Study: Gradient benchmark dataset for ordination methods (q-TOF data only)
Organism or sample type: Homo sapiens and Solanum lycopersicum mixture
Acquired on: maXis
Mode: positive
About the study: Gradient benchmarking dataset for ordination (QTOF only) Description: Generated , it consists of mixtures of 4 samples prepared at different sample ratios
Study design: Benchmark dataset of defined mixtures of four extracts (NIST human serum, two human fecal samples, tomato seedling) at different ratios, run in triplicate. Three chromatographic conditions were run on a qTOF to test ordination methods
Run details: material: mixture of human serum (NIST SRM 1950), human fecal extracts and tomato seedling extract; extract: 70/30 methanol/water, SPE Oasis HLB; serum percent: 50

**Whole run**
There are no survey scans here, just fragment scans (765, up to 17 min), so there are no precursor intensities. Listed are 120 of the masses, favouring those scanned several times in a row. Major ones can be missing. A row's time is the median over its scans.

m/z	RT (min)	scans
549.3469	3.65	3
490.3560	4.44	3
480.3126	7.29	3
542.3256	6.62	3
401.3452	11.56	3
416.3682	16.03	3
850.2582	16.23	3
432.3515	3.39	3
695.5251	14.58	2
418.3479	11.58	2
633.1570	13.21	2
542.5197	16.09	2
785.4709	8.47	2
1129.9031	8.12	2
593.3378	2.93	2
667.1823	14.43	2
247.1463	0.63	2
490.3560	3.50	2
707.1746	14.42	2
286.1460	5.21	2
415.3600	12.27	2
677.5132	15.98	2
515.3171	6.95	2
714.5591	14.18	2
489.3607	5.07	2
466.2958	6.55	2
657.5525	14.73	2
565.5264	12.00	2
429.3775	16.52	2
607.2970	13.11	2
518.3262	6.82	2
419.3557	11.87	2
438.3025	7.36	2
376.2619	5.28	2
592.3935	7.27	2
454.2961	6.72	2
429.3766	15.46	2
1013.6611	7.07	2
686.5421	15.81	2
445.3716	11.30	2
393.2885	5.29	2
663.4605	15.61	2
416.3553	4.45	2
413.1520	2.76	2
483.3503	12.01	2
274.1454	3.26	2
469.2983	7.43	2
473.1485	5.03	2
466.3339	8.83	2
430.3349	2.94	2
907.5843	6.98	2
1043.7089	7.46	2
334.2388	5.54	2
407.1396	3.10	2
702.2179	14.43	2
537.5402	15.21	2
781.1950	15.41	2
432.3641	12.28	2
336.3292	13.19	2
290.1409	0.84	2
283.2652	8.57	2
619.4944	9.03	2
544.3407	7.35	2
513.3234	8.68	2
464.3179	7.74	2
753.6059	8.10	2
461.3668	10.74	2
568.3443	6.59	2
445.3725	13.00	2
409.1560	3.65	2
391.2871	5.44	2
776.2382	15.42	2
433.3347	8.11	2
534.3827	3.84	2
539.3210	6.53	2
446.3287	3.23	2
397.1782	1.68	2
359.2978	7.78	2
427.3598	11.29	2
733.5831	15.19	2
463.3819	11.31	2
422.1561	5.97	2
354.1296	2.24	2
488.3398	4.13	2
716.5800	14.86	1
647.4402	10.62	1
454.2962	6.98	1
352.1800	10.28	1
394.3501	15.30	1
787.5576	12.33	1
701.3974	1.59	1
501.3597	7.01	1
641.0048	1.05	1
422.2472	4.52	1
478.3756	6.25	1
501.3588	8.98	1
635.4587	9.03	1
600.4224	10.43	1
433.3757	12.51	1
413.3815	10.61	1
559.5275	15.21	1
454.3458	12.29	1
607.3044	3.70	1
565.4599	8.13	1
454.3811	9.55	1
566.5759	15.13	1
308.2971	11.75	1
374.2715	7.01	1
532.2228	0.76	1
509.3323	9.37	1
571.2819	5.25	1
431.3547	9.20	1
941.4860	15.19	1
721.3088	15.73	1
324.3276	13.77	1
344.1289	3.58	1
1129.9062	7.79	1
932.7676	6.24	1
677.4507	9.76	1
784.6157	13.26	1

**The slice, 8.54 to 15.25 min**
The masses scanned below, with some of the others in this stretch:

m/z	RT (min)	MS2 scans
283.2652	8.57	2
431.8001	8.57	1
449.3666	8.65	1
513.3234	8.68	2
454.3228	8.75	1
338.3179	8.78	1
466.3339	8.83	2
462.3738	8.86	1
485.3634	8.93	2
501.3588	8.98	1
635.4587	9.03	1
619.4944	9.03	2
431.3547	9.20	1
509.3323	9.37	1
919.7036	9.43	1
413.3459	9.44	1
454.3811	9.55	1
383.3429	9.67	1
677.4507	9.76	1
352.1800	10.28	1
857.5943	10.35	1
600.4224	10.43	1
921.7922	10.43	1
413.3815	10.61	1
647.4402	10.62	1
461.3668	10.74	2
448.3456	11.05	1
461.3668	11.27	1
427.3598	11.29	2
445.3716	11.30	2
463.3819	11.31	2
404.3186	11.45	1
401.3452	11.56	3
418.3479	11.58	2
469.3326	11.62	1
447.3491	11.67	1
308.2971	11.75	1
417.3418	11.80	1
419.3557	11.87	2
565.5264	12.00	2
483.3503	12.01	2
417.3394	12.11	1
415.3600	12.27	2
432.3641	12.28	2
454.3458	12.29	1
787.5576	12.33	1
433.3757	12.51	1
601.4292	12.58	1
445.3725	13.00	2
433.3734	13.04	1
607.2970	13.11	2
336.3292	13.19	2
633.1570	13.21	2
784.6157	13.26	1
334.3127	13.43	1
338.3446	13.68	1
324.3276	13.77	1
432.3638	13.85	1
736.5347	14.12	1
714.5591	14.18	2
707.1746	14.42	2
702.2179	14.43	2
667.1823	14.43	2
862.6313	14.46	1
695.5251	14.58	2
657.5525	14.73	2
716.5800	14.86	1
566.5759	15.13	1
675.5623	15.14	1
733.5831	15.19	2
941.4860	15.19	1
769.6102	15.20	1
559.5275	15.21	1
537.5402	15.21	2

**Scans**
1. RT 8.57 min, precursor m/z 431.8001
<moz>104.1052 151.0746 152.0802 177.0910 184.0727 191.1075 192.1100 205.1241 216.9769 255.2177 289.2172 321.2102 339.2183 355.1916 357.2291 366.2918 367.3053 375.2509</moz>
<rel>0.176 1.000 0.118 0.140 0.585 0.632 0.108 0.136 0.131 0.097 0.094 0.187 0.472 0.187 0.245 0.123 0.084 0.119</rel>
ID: No annotation.

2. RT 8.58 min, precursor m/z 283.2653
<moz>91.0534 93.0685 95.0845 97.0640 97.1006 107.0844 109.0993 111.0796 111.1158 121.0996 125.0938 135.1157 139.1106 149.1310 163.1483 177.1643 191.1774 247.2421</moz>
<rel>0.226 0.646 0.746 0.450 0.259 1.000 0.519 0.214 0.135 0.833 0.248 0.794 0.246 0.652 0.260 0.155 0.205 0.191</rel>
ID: Precursor loses 2 H2O to 247.2421. Assigned ions: 121.0996 C9H13+, 107.0844 C8H11+. Ion C18H35O2+, likely [M+H]+ of C18H34O2; structure open. Confidence 0.87.

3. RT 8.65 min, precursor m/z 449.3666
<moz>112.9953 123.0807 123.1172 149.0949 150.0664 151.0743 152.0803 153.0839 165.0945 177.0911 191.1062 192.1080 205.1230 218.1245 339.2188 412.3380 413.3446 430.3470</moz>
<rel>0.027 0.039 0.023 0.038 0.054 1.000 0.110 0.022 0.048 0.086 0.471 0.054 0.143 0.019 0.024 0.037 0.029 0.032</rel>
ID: Ion formula probably C28H49O4+. Another ion of the same compound would help confirm this. Confidence 0.52.

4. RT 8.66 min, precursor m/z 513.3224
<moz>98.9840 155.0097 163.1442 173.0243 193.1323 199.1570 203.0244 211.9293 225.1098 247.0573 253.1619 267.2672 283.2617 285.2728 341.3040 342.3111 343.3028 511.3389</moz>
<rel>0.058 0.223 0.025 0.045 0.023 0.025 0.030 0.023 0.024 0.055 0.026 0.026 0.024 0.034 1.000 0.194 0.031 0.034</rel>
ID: Tentatively the lipid LPG 18:0 (C24H49O9P, [M+H]+). Confidence 0.63.

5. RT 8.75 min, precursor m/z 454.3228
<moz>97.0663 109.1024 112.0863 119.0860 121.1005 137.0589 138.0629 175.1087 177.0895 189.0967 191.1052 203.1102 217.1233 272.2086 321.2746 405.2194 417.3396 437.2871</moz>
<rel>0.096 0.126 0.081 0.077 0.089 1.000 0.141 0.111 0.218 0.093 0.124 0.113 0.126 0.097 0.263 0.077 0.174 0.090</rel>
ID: Low-mass fragments fit 121.1005 C9H13+, 112.0863 C5H10N3+.

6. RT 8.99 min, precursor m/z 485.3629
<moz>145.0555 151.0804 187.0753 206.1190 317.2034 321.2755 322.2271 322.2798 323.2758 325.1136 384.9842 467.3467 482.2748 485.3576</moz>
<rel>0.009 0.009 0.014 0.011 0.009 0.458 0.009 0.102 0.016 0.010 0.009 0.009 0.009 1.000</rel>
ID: Ion formula probably C29H50NaO4+. Another ion of the same compound would help confirm this. Confidence 0.65.

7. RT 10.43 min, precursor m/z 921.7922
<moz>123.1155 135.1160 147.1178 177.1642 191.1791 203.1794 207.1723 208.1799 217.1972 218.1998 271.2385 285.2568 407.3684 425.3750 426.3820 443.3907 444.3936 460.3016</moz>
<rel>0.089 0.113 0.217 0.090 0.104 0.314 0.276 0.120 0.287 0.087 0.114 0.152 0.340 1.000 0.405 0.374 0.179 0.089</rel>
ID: Fragment formulas: 425.3750 C30H49O+, 285.2568 C21H33+, 203.1794 C15H23+. Composition C60H105O6+; not identified further. Confidence 0.96.

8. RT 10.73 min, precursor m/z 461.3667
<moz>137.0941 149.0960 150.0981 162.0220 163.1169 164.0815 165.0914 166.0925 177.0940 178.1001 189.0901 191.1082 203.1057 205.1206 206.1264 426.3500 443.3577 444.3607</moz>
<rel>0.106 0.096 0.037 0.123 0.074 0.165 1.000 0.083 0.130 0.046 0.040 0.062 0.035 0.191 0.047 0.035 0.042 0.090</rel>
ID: Composition C29H49O4+; not identified further. This scan alone may not settle the call.

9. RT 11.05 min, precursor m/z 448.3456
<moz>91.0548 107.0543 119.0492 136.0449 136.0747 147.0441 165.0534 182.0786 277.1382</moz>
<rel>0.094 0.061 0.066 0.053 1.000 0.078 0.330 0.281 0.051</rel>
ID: Assigned ions: 165.0534 C9H9O3+, 147.0441 C9H7O2+, 136.0747 C8H10NO+. C27H45NO4, [M+H]+, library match (level 2). SMILES c1(CC(NC(=O)CCCCCCCCCCCCCCCCC)C(=O)O)ccc(O)cc1 Chain isomers are possible.

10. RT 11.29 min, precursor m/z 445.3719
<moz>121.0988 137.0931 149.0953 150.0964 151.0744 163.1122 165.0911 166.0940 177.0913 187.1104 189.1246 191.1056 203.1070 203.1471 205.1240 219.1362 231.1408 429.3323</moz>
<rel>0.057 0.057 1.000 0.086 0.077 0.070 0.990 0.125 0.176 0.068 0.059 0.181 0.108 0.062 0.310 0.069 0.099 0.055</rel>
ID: Composition C29H49O3+; not identified further. This scan alone may not settle the call. Confidence 0.96.

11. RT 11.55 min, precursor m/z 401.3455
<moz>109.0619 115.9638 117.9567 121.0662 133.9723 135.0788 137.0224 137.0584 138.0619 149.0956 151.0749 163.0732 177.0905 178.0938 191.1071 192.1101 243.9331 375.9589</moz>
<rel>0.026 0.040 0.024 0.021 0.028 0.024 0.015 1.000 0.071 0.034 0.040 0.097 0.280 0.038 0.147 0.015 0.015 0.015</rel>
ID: Tentative formulas, best first: C27H45O2+, score 0.55. Under C27H45O2+: assigned ions: 177.0905 C11H13O2+, 137.0584 C8H9O2+.

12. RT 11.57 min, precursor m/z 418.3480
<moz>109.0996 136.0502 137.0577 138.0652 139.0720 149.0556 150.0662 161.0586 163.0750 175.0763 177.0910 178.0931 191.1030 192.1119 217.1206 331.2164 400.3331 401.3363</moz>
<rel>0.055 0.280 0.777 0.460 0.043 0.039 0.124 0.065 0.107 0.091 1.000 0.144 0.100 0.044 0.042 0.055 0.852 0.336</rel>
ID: Precursor loses H2O to 400.3331. Low-mass fragments fit 138.0652 C6H8N3O+.

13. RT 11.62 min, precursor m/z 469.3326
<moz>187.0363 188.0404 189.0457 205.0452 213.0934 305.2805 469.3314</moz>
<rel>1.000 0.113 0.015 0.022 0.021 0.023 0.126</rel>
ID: Composition C28H46NaO4+; not identified further. Another ion of the same compound would help confirm this. Confidence 0.92.

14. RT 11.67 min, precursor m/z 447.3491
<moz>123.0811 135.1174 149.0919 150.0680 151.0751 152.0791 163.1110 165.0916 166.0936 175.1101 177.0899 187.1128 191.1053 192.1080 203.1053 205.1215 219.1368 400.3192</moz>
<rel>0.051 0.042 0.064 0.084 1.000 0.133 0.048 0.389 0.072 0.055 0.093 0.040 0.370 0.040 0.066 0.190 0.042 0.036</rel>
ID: Assigned product ions: 205.1215 C13H17O2+, 203.1053 C13H15O2+, 191.1053 C12H15O2+, 177.0899 C11H13O2+, 175.1101 C12H15O+, 151.0751 C9H11O2+. [M+H]+ of C28H46O4; a weak lead is 13'-Carboxy-gamma-tocopherol, Cc1c(O)cc2c(c1C)OC(C)(CCCC(C)CCCC(C)CCCC(C)C(=O)O)CC2 or something close to it. Confidence 0.50.

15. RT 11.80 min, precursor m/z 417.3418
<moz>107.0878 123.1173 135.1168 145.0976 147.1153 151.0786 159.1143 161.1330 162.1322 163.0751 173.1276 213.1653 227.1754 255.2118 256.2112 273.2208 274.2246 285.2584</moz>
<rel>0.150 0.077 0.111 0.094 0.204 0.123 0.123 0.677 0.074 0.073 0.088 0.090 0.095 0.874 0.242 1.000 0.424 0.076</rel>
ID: Low-mass fragments fit 173.1276 C8H17N2O2+, 135.1168 C10H15+.

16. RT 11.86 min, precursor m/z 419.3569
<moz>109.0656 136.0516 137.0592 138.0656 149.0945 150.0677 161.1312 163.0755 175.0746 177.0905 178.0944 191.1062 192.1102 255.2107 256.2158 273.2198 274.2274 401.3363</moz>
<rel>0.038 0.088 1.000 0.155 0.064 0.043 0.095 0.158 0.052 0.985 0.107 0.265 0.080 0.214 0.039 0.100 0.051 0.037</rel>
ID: Fragment formulas: 191.1062 C12H15O2+, 177.0905 C11H13O2+, 137.0592 C8H9O2+. [M+H]+ of C27H46O3; a weak lead is Cc1cc(O)cc2c1OC(C)(CCCC(C)CCCC(C)CCCC(C)CO)CC2 or something close to it. Confidence 0.52.
Possible structures for C27H46O3 [M+H]+ (probability): 48% Cc1cc(O)cc2c1OC(C)(CCCC(C)CCCC(C)CCCC(C)CO)CC2 | 52% something else

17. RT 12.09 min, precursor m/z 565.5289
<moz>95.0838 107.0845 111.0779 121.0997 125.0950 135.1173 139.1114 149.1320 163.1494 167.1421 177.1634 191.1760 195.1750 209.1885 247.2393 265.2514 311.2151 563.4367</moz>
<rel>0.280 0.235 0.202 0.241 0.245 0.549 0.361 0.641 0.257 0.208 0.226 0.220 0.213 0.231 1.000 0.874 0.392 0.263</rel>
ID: Low-mass fragments fit 149.1320 C11H17+, 139.1114 C9H15O+, 107.0845 C8H11+.

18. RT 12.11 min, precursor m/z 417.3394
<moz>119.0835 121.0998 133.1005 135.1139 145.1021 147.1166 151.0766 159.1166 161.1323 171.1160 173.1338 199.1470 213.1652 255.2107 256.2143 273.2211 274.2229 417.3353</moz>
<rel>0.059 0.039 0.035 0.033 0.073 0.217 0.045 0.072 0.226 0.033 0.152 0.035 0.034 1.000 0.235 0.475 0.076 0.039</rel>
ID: Peaks explained: 273.2211 C19H29O+, 255.2107 C19H27+. [M+H]+ of C27H44O3: Tigogenin, CC1CCC2(OC1)OC1CC3C4CCC5CC(O)CCC5(C)C4CCC3(C)C1C2C, or an isomer much like it. Confidence 0.91.
Possible structures for C27H44O3 [M+H]+ (probability): 37% Tigogenin, CC1CCC2(OC1)OC1CC3C4CCC5CC(O)CCC5(C)C4CCC3(C)C1C2C | 9% CC1CCC2(OC1)OC1CC3C4CCC5CCC(O)CC5(C)C4CCC3(C)C1C2C | 3% CC1=C(CCC(C)CO)OC2CC3C4CCC5CC(O)CCC5(C)C4CCC3(C)C12 | 51% something else

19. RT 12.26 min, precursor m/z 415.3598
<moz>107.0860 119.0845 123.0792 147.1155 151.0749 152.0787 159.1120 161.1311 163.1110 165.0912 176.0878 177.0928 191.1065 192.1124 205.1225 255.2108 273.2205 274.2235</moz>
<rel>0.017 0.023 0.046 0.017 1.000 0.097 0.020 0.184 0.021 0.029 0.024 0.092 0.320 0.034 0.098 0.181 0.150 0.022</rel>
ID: Assigned ions: 273.2205 C19H29O+, 191.1065 C12H15O2+, 161.1311 C12H17+, 151.0749 C9H11O2+. Ion formula probably C28H47O2+. Confidence 0.87.
Possible structures for C28H46O2 [M+H]+ (probability): 24% CC(C)=CCCC(C)CCCC(C)CCCC1(C)CCc2cc(O)c(C)c(C)c2O1 | 13% CC(C)=CCCC(C)CCCC(C)CCCC1(C)CCc2c(C)c(O)cc(C)c2O1 | 63% something else

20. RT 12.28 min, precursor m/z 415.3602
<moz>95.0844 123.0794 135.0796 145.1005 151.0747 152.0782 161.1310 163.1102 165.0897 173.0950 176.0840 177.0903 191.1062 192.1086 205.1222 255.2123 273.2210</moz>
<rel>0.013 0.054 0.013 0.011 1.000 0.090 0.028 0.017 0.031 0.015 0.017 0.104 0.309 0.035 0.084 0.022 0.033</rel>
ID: Ion formula probably C28H47O2+. Confidence 0.87. Likely class: Prenol lipids.

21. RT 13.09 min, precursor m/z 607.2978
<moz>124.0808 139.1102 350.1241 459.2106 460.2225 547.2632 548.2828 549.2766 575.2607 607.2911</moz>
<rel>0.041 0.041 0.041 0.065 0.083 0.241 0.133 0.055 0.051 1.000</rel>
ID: Ion formula probably C36H39N4O5+. This scan alone may not settle the call.

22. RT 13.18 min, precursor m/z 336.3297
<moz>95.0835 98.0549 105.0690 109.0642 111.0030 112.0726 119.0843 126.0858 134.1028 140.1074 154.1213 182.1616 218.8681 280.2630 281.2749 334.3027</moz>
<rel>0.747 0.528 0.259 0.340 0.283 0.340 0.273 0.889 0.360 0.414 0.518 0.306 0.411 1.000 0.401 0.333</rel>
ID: Precursor loses C4H8 to 280.2630. Composition C22H42NO+; not identified further. This scan alone may not settle the call.

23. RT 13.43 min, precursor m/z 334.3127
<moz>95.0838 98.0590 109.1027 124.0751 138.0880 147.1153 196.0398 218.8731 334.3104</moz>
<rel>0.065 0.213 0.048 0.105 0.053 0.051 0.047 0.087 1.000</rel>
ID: Fragments: 124.0751 C7H10NO+, 98.0590 C5H8NO+. Composition C22H40NO+; not identified further. Confidence 0.98.

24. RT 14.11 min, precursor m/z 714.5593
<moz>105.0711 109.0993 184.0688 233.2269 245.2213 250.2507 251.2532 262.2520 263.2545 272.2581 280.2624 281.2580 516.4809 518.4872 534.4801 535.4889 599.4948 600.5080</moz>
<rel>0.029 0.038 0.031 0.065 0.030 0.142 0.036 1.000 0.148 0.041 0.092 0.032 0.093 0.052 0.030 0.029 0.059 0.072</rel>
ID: Tentatively the lipid HexCer 34:2;O3 (C40H75NO9, [M+H]+). This scan alone may not settle the call. Confidence 0.90.

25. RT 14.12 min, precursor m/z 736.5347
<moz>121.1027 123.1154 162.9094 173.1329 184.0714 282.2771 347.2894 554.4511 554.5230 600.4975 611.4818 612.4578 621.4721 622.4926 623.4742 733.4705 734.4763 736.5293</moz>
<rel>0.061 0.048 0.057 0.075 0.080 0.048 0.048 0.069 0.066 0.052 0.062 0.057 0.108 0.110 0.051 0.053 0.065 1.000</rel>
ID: Assigned ions: 622.4926 C37H69NO4P+, 600.4975 C38H66NO4+, 554.4511 C29H65NO6P+. Lipid: PC O-34:6 (C42H74NO7P, [M+H]+).

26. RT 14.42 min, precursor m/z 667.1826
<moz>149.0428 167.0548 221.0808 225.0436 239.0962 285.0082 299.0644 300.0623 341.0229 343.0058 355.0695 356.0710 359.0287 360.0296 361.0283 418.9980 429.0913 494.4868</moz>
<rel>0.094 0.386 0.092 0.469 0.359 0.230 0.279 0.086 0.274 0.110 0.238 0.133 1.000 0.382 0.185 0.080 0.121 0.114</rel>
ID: Reads as siloxane background ion. This scan alone may not settle the call. Confidence 0.93.

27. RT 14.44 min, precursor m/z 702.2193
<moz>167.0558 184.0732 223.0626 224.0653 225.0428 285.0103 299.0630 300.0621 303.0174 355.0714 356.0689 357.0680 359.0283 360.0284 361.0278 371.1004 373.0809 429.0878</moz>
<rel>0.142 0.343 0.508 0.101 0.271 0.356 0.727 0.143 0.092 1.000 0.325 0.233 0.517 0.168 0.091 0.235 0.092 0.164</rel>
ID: Reads as siloxane background ion. Confidence 0.95.

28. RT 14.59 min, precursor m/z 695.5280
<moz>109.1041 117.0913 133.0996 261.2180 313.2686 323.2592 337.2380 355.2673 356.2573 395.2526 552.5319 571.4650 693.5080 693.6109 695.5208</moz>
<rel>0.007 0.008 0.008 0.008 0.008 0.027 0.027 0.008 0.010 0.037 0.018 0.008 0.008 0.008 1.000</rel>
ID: Ion formula probably C42H72NaO6+. This scan alone may not settle the call.

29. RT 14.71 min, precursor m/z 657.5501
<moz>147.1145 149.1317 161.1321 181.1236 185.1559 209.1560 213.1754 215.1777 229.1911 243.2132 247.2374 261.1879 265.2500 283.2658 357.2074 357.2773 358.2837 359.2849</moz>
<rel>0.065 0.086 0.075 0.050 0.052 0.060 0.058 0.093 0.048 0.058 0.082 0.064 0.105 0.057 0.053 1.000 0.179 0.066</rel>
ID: Ion C42H73O5+, likely [M+H]+ of C42H72O5; structure open. This scan alone may not settle the call. Confidence 0.76.
Possible structures for C42H72O5 [M+H]+ (probability): 12% CCCCCCCCC=CCCCCCCCC(=O)OC1CCC2(C)C(CCC3C2CC(O)C2(C)C(C(C)CCC(=O)O)CCC32)C1 | 9% CCCCCCCCC=CCCCCCCCC(=O)OC1CCC2(C)C(C1)CC(O)C1C2CCC2(C)C(C(C)CCC(=O)O)CCC12 (in silico) | 4% CCCCCCCCC=CCCCCCCCC(=O)OC1CC2CC(O)CCC2(C)C2CCC3(C)C(C(C)CCC(=O)O)CCC3C12 | 75% something else

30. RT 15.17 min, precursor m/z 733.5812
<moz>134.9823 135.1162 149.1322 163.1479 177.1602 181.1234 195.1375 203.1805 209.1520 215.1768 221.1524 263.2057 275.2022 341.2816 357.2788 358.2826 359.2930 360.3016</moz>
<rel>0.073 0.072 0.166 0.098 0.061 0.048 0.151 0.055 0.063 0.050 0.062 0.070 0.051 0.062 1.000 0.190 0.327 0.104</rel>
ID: Assigned product ions: 359.2930 C24H39O2+, 357.2788 C24H37O2+. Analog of *OC1CCC2(C)C(C1)CC(O)C1C2CCC2(C)C(C(C)CCC(=O)O)CCC12 with * = one 22:6 acyl chain; mass difference +30.0470, +C2H6. 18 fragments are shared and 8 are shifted. So [M+H]+ of C48H76O5. The link is tentative.

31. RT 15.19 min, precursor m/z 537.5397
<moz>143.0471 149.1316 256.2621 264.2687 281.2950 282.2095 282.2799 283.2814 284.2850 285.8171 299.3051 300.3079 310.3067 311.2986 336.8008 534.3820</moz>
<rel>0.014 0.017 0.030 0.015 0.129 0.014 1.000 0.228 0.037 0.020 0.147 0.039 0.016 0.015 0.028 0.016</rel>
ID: Ion formula probably C34H69N2O2+. This scan alone may not settle the call.

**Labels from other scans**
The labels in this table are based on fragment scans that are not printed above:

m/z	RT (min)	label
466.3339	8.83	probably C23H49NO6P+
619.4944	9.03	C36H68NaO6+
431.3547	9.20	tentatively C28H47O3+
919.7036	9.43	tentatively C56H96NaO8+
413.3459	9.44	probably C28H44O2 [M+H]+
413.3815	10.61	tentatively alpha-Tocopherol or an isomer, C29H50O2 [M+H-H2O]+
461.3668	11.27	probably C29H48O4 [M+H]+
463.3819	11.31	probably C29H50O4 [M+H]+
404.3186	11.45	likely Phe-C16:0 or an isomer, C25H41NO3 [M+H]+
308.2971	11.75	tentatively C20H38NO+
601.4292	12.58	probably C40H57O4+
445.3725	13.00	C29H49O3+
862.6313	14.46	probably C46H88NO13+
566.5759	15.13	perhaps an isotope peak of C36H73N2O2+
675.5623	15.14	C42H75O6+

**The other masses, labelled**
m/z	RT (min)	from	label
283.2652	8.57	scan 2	probably C18H34O2 [M+H]+
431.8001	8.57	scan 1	unknown
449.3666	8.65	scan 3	tentatively C28H49O4+
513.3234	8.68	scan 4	tentatively LPG 18:0, C24H49O9P [M+H]+
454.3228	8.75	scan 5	unknown
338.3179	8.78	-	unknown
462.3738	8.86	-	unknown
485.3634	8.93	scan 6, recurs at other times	tentatively C29H50NaO4+ (perhaps background, or a peak's tail)
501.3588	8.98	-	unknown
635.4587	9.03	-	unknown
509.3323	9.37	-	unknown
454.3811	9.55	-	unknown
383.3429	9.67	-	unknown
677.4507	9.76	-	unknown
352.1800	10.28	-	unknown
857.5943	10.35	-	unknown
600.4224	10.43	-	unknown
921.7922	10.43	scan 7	C60H105O6+
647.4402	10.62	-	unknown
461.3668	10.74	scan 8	probably C29H49O4+
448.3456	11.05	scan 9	putatively CCCCCCCCCCCCCCCCCC(=O)NC(Cc1ccc(O)cc1)C(=O)O or an isomer, C27H45NO4 [M+H]+
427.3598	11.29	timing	probably [M+H-2H2O]+ of the molecule that gives 463.3819 (C29H50O4)
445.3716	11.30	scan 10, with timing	probably [M+H-H2O]+ of the molecule that gives 463.3819 (C29H50O4)
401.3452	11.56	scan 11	unknown
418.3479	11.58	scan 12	unknown
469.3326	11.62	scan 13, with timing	probably [M+Na]+ of the molecule that gives 447.3491 (tentatively 13'-Carboxy-gamma-tocopherol or an isomer)
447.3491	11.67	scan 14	tentatively 13'-Carboxy-gamma-tocopherol or an isomer, C28H46O4 [M+H]+
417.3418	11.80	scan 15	unknown
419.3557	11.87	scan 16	tentatively Cc1cc(O)cc2c1OC(C)(CCCC(C)CCCC(C)CCCC(C)CO)CC2 or an isomer, C27H46O3 [M+H]+
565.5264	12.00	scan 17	unknown
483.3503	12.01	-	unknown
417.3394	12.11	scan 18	Tigogenin or an isomer, C27H44O3 [M+H]+
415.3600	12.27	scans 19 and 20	tentatively C28H47O2+
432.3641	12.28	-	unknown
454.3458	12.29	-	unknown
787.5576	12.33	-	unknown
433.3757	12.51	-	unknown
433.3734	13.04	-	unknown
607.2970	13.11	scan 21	tentatively C36H39N4O5+
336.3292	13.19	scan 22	probably C22H42NO+
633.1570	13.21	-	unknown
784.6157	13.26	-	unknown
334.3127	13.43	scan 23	C22H40NO+
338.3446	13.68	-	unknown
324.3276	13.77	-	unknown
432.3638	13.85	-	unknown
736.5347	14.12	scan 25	PC O-34:6, C42H74NO7P [M+H]+
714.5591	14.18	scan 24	tentatively HexCer 34:2;O3, C40H75NO9 [M+H]+
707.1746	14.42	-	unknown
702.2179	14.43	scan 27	probably a siloxane background ion
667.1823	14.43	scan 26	probably a siloxane background ion
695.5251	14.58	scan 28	tentatively C42H72NaO6+
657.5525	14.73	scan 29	probably C42H72O5 [M+H]+
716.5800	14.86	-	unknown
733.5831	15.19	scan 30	probably C48H76O5 [M+H]+
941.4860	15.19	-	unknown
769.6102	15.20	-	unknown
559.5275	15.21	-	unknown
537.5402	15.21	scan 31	tentatively C34H69N2O2+

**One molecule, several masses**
- At 11.31 min, 3 masses probably come from one molecule, C29H50O4: 463.3819 [M+H]+, 445.3716 [M+H-H2O]+ and 427.3598 [M+H-2H2O]+.
- At 11.67 min, 2 masses probably come from one molecule, tentatively 13'-Carboxy-gamma-tocopherol or an isomer (C28H46O4): 447.3491 [M+H]+ and 469.3326 [M+Na]+.